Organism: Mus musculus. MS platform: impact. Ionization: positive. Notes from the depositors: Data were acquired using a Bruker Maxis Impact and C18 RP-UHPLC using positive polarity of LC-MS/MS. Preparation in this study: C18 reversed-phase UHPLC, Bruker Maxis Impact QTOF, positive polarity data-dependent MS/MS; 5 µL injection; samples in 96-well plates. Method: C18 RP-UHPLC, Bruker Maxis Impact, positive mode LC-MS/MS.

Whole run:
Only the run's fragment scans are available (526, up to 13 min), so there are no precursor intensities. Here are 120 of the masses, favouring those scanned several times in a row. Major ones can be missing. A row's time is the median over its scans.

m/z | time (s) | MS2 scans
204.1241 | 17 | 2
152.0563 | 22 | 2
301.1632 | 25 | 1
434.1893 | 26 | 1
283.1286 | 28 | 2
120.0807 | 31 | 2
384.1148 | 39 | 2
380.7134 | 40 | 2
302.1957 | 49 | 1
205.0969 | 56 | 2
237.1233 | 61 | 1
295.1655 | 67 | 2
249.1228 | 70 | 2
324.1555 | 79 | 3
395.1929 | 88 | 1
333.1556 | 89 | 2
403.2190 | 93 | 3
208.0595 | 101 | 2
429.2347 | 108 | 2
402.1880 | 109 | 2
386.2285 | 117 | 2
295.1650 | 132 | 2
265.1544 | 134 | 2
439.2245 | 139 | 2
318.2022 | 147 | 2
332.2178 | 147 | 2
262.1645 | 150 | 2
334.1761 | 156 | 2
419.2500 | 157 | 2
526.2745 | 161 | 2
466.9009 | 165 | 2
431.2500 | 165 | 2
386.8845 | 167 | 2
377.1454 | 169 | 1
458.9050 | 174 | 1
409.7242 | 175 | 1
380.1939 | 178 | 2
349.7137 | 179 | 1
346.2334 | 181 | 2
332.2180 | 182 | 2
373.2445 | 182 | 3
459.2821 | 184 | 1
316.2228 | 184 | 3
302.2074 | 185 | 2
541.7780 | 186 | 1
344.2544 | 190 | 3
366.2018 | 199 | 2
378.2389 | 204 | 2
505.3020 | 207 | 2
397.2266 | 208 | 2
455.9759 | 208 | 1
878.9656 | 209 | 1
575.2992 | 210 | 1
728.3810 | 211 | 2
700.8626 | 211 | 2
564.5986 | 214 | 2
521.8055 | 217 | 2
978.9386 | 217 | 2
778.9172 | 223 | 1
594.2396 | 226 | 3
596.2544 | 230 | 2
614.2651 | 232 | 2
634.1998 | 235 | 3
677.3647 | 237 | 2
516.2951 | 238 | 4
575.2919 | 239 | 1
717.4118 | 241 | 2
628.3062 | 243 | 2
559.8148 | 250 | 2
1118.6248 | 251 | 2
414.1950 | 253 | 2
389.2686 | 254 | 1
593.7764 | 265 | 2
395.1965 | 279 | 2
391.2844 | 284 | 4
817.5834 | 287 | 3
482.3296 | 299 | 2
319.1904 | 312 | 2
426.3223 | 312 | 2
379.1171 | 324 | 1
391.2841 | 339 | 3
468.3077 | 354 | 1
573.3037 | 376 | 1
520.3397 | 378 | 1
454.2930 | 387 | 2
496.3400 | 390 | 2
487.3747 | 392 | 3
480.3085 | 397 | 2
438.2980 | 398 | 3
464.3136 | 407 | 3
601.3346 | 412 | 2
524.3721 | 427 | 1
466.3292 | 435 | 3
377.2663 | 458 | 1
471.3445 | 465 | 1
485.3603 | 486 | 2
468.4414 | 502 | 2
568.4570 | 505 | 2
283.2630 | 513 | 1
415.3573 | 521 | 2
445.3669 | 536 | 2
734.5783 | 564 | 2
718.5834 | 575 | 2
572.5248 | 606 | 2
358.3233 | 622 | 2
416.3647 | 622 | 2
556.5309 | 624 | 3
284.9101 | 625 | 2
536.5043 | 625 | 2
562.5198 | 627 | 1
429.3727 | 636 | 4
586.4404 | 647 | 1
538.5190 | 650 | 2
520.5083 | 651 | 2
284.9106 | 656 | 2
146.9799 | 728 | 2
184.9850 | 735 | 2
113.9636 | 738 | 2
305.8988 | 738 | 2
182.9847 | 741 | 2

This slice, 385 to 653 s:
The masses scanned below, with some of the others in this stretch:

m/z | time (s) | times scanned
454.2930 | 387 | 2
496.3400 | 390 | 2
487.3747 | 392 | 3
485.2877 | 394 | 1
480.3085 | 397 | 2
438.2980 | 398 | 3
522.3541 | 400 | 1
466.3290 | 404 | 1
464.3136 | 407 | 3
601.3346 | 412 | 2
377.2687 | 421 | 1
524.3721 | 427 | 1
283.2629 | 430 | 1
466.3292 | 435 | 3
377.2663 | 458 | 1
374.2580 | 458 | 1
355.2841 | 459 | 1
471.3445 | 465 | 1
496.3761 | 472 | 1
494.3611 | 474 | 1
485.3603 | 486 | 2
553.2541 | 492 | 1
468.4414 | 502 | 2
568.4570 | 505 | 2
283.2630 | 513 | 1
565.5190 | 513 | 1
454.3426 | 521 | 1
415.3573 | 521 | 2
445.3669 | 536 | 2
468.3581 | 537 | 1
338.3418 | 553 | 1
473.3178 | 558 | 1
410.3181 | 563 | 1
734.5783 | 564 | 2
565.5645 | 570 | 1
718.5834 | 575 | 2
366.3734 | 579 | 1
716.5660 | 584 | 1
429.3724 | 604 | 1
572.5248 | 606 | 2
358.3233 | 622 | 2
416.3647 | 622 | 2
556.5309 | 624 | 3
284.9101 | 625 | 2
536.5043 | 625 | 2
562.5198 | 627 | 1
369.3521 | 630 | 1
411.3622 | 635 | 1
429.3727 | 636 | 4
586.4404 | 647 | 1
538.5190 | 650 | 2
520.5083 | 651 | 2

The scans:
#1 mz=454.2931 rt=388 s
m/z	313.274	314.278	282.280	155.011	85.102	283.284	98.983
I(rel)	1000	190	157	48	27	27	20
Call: Lipid: LPE 16:0 (C21H44NO7P, [M+H]+).
Annotated peaks:
- 155.011: C3H8O5P+
- 313.274: C19H37O3+

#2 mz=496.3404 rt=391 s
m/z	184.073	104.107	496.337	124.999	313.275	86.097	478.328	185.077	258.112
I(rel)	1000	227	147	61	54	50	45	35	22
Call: lysophosphatidylcholine; LPC 16:0; C24H50NO7P; [M+H]+.
Annotated peaks:
- 86.097: C5H12N+
- 104.107: C5H14NO+
- 124.999: C2H6O4P+
- 184.073: C5H15NO4P+
- 313.275: C19H37O3+
- 478.328: C24H49NO6P+ (loss of H2O)
- 496.337: C24H51NO7P+ (precursor)

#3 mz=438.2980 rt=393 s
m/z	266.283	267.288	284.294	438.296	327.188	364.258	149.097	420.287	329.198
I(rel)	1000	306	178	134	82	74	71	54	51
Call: C21H45NO6P+; most likely C21H44NO6P as [M+H]+. No structure assigned. Likely class: Glycerophospholipids.
Annotated peaks:
- 149.097: C10H13O+
- 266.283: C18H36N+
- 284.294: C18H38NO+
- 420.287: C21H43NO5P+ (loss of H2O)
- 438.296: C21H45NO6P+ (precursor)

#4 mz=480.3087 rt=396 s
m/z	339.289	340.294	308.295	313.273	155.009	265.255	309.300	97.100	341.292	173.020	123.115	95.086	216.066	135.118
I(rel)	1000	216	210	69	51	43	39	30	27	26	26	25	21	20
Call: [M+H]+ of LPE 18:1, C23H46NO7P (rule-based lipid annotation).
Annotated peaks:
- 308.295: C20H38NO+
- 313.273: C19H37O3+
- 339.289: C21H39O3+

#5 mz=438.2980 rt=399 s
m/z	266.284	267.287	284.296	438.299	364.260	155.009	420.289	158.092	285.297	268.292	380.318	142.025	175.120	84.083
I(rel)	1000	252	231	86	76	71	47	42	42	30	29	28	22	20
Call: C21H45NO6P+; most likely C21H44NO6P as [M+H]+. No structure assigned. Likely class: Glycerophospholipids.
Annotated peaks:
- 266.284: C18H36N+
- 364.260: C18H39NO4P+ (loss of C3H6O2)
- 438.299: C21H45NO6P+ (precursor)

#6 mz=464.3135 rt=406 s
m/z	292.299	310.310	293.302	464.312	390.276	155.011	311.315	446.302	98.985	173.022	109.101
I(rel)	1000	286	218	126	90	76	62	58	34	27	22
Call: C23H47NO6P+; most likely C23H46NO6P as [M+H]+. No structure assigned. Likely class: Glycerophospholipids.
Candidates for C23H46NO6P [M+H]+, with the chance of each:
- 0.14 CCCCCC=CCC=CCCCCCCCCNCCOP(=O)(O)OCC(O)CO (in silico)
- 0.86 not listed
Annotated peaks:
- 155.011: C3H8O5P+
- 292.299: C20H38N+
- 310.310: C20H40NO+
- 390.276: C20H41NO4P+ (loss of C3H6O2)
- 446.302: C23H45NO5P+ (loss of H2O)
- 464.312: C23H47NO6P+ (precursor)

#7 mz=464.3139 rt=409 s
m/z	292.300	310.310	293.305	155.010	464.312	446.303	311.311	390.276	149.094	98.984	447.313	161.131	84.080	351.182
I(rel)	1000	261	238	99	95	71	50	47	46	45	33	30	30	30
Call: C23H47NO6P+; most likely C23H46NO6P as [M+H]+. No structure assigned. Likely class: Glycerophospholipids.
Candidates for C23H46NO6P [M+H]+, with the chance of each:
- 0.14 CCCCCC=CCC=CCCCCCCCCNCCOP(=O)(O)OCC(O)CO (in silico)
- 0.86 not listed
Annotated peaks:
- 98.984: H4O4P+
- 155.010: C3H8O5P+
- 292.300: C20H38N+
- 310.310: C20H40NO+
- 390.276: C20H41NO4P+ (loss of C3H6O2)
- 446.303: C23H45NO5P+ (loss of H2O)
- 464.312: C23H47NO6P+ (precursor)

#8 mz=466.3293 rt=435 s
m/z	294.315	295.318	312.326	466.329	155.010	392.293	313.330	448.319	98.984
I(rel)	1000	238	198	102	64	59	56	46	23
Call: C23H49NO6P+; most likely C23H48NO6P as [M+H]+. No structure assigned. Likely class: Glycerophospholipids.
Candidates for C23H48NO6P [M+H]+, with the chance of each:
- 0.09 CCCCCCCCC=CCCCCCCCCNCCOP(=O)(O)OCC(O)CO (in silico)
- 0.91 not listed
Annotated peaks:
- 155.010: C3H8O5P+
- 294.315: C20H40N+
- 312.326: C20H42NO+
- 392.293: C20H43NO4P+ (loss of C3H6O2)
- 448.319: C23H47NO5P+ (loss of H2O)
- 466.329: C23H49NO6P+ (precursor)

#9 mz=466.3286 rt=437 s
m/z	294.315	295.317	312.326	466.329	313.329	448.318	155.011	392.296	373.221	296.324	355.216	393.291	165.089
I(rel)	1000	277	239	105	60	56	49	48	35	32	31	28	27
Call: Lipid LPE O-18:1 (C23H48NO6P, [M+H]+), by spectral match. Belongs to ether lysophosphatidylethanolamine.
Annotated peaks:
- 155.011: C3H8O5P+
- 294.315: C20H40N+
- 312.326: C20H42NO+
- 448.318: C23H47NO5P+ (loss of H2O)
- 466.329: C23H49NO6P+ (precursor)

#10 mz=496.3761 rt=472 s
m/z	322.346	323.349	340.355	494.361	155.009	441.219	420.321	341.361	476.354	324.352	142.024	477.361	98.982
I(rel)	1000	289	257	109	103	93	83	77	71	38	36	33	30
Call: C25H55NO6P+; most likely C25H54NO6P as [M+H]+. No structure assigned. Likely class: Glycerophospholipids. A better scan would help confirm this.
Annotated peaks:
- 322.346: C22H44N+

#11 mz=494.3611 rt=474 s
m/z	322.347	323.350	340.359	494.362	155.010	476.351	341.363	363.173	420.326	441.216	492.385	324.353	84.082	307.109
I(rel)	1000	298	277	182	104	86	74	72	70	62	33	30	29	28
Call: Best ion formula, uncertain: C25H53NO6P+. The call may need more than this one scan.
Annotated peaks:
- 155.010: C3H8O5P+
- 322.347: C22H44N+
- 476.351: C25H51NO5P+ (loss of H2O)
- 494.362: C25H53NO6P+ (precursor)

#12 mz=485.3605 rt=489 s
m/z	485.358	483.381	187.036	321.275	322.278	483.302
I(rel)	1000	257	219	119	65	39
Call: Best ion formula, uncertain: C29H50NaO4+. This ion alone may not settle the call.

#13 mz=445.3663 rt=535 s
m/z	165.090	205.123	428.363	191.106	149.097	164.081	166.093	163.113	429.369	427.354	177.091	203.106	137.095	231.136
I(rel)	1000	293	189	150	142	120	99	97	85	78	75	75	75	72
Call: The ion is C29H49O3+. Likely class: Prenol lipids.
Candidates for C29H48O3 [M+H]+, with the chance of each:
- 0.07 Cc1c(C)c2c(c(C)c1O)CC(=O)C(C)(CCCC(C)CCCC(C)CCCC(C)C)O2
- 0.05 Cc1c(C)c2c(c(C)c1O)CCC(C)(CCCC(C)CCCC(C)CCCC(C)C=O)O2 (in silico)
- 0.88 not listed
Annotated peaks:
- 137.095: C9H13O+
- 149.097: C10H13O+
- 165.090: C10H13O2+
- 177.091: C11H13O2+
- 191.106: C12H15O2+
- 203.106: C13H15O2+
- 205.123: C13H17O2+
- 428.363: C29H48O2+•

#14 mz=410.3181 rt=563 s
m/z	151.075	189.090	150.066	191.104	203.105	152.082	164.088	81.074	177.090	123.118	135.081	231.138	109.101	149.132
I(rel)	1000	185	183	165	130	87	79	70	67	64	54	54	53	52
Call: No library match. Tentative formulas, best first: C24H45NO2P+, score 0.10. By mass alone: 152.082 C7H10N3O+, 149.132 C11H17+, 109.101 C8H13+.

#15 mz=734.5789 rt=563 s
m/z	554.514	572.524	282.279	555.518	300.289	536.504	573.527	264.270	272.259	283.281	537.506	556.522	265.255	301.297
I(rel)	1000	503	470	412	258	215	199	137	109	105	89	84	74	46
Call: C40H80NO10+; most likely C40H79NO10 as [M+H]+. No structure assigned. Likely class: Sphingolipids.
Annotated peaks:
- 272.259: C16H34NO2+
- 282.279: C18H36NO+
- 300.289: C18H38NO2+
- 536.504: C34H66NO3+
- 554.514: C34H68NO4+
- 572.524: C34H70NO5+

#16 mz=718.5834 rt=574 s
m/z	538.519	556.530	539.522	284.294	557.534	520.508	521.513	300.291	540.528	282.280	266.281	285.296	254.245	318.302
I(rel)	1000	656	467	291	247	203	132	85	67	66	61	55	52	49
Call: Likely the lipid HexCer 34:0;O3 (C40H79NO9, [M+H]+).
Annotated peaks:
- 282.280: C18H36NO+
- 284.294: C18H38NO+
- 520.508: C34H66NO2+
- 538.519: C34H68NO3+
- 556.530: C34H70NO4+

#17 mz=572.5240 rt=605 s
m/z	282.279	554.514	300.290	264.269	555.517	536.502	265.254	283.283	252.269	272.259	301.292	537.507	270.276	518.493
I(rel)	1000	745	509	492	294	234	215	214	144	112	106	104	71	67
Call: C34H70NO5+; most likely C34H69NO5 as [M+H]+. No structure assigned.
Annotated peaks:
- 252.269: C17H34N+
- 264.269: C18H34N+
- 272.259: C16H34NO2+
- 282.279: C18H36NO+
- 300.290: C18H38NO2+
- 518.493: C34H64NO2+ (loss of 3 H2O)
- 536.502: C34H66NO3+ (loss of 2 H2O)
- 554.514: C34H68NO4+ (loss of H2O)

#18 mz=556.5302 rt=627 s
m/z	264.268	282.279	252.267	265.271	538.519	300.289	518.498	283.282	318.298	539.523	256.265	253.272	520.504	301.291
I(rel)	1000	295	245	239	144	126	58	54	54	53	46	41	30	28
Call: Tentatively the lipid Cer 34:0;O3 (C34H69NO4, [M+H]+).
Annotated peaks:
- 252.267: C17H34N+
- 264.268: C18H34N+
- 282.279: C18H36NO+
- 300.289: C18H38NO2+
- 538.519: C34H68NO3+ (loss of H2O)

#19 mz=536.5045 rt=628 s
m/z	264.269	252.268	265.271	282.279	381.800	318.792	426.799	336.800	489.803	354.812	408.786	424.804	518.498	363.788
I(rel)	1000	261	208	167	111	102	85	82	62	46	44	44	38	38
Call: Lipid: Cer 18:1;O2/16:1 (C34H65NO3, [M+H]+). Double-bond positions are not determined.
Annotated peaks:
- 252.268: C17H34N+
- 264.269: C18H34N+
- 282.279: C18H36NO+

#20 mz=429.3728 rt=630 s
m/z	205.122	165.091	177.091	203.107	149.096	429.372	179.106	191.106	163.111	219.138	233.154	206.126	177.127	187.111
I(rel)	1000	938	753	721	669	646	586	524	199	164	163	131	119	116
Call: The ion is C29H49O2+. Likely class: Prenol lipids.
Annotated peaks:
- 149.096: C10H13O+
- 163.111: C11H15O+
- 165.091: C10H13O2+
- 177.091: C11H13O2+
- 177.127: C12H17O+
- 179.106: C11H15O2+
- 187.111: C13H15O+
- 191.106: C12H15O2+
- 203.107: C13H15O2+
- 205.122: C13H17O2+
- 219.138: C14H19O2+
- 429.372: C29H49O2+ (precursor)

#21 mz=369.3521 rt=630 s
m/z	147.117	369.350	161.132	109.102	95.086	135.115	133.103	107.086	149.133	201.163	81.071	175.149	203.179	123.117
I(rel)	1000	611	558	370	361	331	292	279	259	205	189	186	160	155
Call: C27H45+; most likely C27H48O2 as [M+H-2H2O]+. No structure assigned. Likely class: Steroids and steroid derivatives.
Candidates for C27H48O2 [M+H-2H2O]+, with the chance of each:
- 0.13 5-beta-cholestan-3-beta,6-beta-diol, CC(C)CCCC(C)C1CCC2C3CC(O)C4CC(O)CCC4(C)C3CCC12C
- 0.06 CC(C)CCCC(C)C1CCC2C3CCC4CC(O)CC(O)C4(C)C3CCC12C
- 0.05 5beta-cholestane-3alpha,7alpha-diol, CC(C)CCCC(C)C1CCC2C3C(O)CC4CC(O)CCC4(C)C3CCC12C
- 0.05 5alpha-Hydroxycholesterol, CC(C)CCCC(C)C1CCC2C3CCC4(O)CC(O)CCC4(C)C3CCC12C
- 0.71 not listed
Annotated peaks:
- 95.086: C7H11+
- 107.086: C8H11+
- 109.102: C8H13+
- 123.117: C9H15+
- 147.117: C11H15+
- 149.133: C11H17+
- 161.132: C12H17+
- 201.163: C15H21+
- 203.179: C15H23+
- 369.350: C27H45+ (precursor)

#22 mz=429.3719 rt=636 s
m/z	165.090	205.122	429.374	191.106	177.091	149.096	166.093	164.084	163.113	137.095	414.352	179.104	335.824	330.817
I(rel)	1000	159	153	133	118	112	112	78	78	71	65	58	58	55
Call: The ion is C29H49O2+. Likely class: Prenol lipids.
Candidates for C29H48O2 [M+H]+, with the chance of each:
- 0.26 Cc1c(C)c2c(c(C)c1O)CCC(C)(C=CCC(C)CCCC(C)CCCC(C)C)O2
- 0.74 not listed
Annotated peaks:
- 137.095: C9H13O+
- 149.096: C10H13O+
- 165.090: C10H13O2+
- 177.091: C11H13O2+
- 191.106: C12H15O2+
- 205.122: C13H17O2+
- 429.374: C29H49O2+ (precursor)

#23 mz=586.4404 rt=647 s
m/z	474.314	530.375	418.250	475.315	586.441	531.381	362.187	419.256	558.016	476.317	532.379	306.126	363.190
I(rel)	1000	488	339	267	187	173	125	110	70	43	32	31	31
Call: C36H61NO3P+; most likely C36H60NO3P as [M+H]+. No structure assigned. Likely class: Benzene and substituted derivatives.
Candidates for C36H60NO3P [M+H]+, with the chance of each:
- 0.11 CCCCN(CCCC)P(=O)(Oc1ccc(C(C)(C)C)cc1C(C)(C)C)Oc1ccc(C(C)(C)C)cc1C(C)(C)C (in silico)
- 0.03 CC(C)(C)c1cc(C(C)(C)C)c(OP(N)(=O)Oc2c(C(C)(C)C)cc(C(C)(C)C)cc2C(C)(C)C)c(C(C)(C)C)c1 (in silico)
- 0.86 not listed
Annotated peaks:
- 362.187: C20H29NO3P+
- 418.250: C24H37NO3P+
- 474.314: C28H45NO3P+
- 530.375: C32H53NO3P+ (loss of C4H8)
- 586.441: C36H61NO3P+ (precursor)

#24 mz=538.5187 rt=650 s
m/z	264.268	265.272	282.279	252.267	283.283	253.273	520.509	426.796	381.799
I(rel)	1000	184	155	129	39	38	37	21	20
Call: Cer 18:1;O2/16:0, C34H67NO3, [M+H]+; ceramide by its class-specific fragments.
Annotated peaks:
- 264.268: C18H34N+
- 282.279: C18H36NO+

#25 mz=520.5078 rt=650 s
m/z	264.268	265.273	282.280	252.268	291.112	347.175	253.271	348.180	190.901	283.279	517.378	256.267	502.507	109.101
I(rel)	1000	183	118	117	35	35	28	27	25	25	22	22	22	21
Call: Comes out with scan 24, and together they fit one molecule, C34H67NO3, as [M+H]+ there and [M+H-H2O]+ here. ceramide; Cer 18:1;O2/16:0; C34H67NO3; [M+H-H2O]+. Double-bond positions are not determined.
Annotated peaks:
- 252.268: C17H34N+
- 264.268: C18H34N+
- 282.280: C18H36NO+

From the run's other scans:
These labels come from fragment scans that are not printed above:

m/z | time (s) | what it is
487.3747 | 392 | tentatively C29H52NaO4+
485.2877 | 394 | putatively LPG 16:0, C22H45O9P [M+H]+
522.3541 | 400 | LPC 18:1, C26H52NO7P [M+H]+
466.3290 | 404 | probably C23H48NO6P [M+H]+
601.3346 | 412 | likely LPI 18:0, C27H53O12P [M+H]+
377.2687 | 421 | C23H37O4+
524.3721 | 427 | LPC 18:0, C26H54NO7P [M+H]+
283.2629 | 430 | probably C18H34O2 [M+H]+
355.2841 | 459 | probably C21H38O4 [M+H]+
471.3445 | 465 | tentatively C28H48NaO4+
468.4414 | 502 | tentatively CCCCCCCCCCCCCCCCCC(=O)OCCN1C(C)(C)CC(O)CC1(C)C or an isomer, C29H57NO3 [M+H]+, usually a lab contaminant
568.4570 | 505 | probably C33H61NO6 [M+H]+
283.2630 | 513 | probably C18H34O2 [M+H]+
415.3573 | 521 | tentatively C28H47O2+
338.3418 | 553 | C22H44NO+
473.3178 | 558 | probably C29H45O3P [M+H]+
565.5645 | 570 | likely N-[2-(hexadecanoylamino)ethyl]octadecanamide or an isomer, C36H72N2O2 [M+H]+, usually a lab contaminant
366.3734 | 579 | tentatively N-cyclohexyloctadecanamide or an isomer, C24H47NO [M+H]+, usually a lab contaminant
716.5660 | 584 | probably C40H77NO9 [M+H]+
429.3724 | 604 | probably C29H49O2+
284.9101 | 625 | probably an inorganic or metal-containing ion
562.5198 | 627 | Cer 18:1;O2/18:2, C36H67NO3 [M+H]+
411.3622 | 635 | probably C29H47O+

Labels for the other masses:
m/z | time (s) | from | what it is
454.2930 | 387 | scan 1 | LPE 16:0, C21H44NO7P [M+H]+
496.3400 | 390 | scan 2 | LPC 16:0, C24H50NO7P [M+H]+
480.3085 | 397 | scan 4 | LPE 18:1, C23H46NO7P [M+H]+
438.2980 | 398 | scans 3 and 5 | probably C21H44NO6P [M+H]+
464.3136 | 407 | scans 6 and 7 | probably C23H46NO6P [M+H]+
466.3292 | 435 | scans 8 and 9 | putatively LPE O-18:1, C23H48NO6P [M+H]+
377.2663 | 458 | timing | probably [M+Na]+ of the molecule that gives 355.2841 (C21H38O4)
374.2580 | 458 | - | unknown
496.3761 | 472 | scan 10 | probably C25H54NO6P [M+H]+
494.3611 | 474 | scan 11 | tentatively C25H53NO6P+
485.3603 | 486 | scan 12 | tentatively C29H50NaO4+
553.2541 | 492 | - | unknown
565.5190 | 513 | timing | probably [2M+H]+ of the molecule that gives 283.2630 (C18H34O2)
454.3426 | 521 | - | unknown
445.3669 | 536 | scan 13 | C29H49O3+
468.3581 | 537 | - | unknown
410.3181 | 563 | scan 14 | unknown
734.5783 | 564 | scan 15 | probably C40H79NO10 [M+H]+
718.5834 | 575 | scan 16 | likely HexCer 34:0;O3, C40H79NO9 [M+H]+
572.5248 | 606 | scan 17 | probably C34H69NO5 [M+H]+
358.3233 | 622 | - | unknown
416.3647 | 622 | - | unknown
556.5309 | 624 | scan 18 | tentatively Cer 34:0;O3, C34H69NO4 [M+H]+
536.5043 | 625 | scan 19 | Cer 18:1;O2/16:1, C34H65NO3 [M+H]+
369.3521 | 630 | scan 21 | probably C27H48O2 [M+H-2H2O]+
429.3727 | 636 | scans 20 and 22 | C29H49O2+
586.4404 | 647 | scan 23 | probably C36H60NO3P [M+H]+
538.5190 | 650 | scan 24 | Cer 18:1;O2/16:0, C34H67NO3 [M+H]+
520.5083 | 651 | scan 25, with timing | probably [M+H-H2O]+ of the molecule that gives 538.5190 (Cer 18:1;O2/16:0)

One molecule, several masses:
- At 459 s, 2 masses probably come from one molecule, C21H38O4: 355.2841 [M+H]+ and 377.2663 [M+Na]+.
- At 513 s, 2 masses probably come from one molecule, C18H34O2: 283.2630 [M+H]+ and 565.5190 [2M+H]+.
- At 650 s, 2 masses probably come from one molecule, Cer 18:1;O2/16:0 (C34H67NO3): 538.5190 [M+H]+ and 520.5083 [M+H-H2O]+.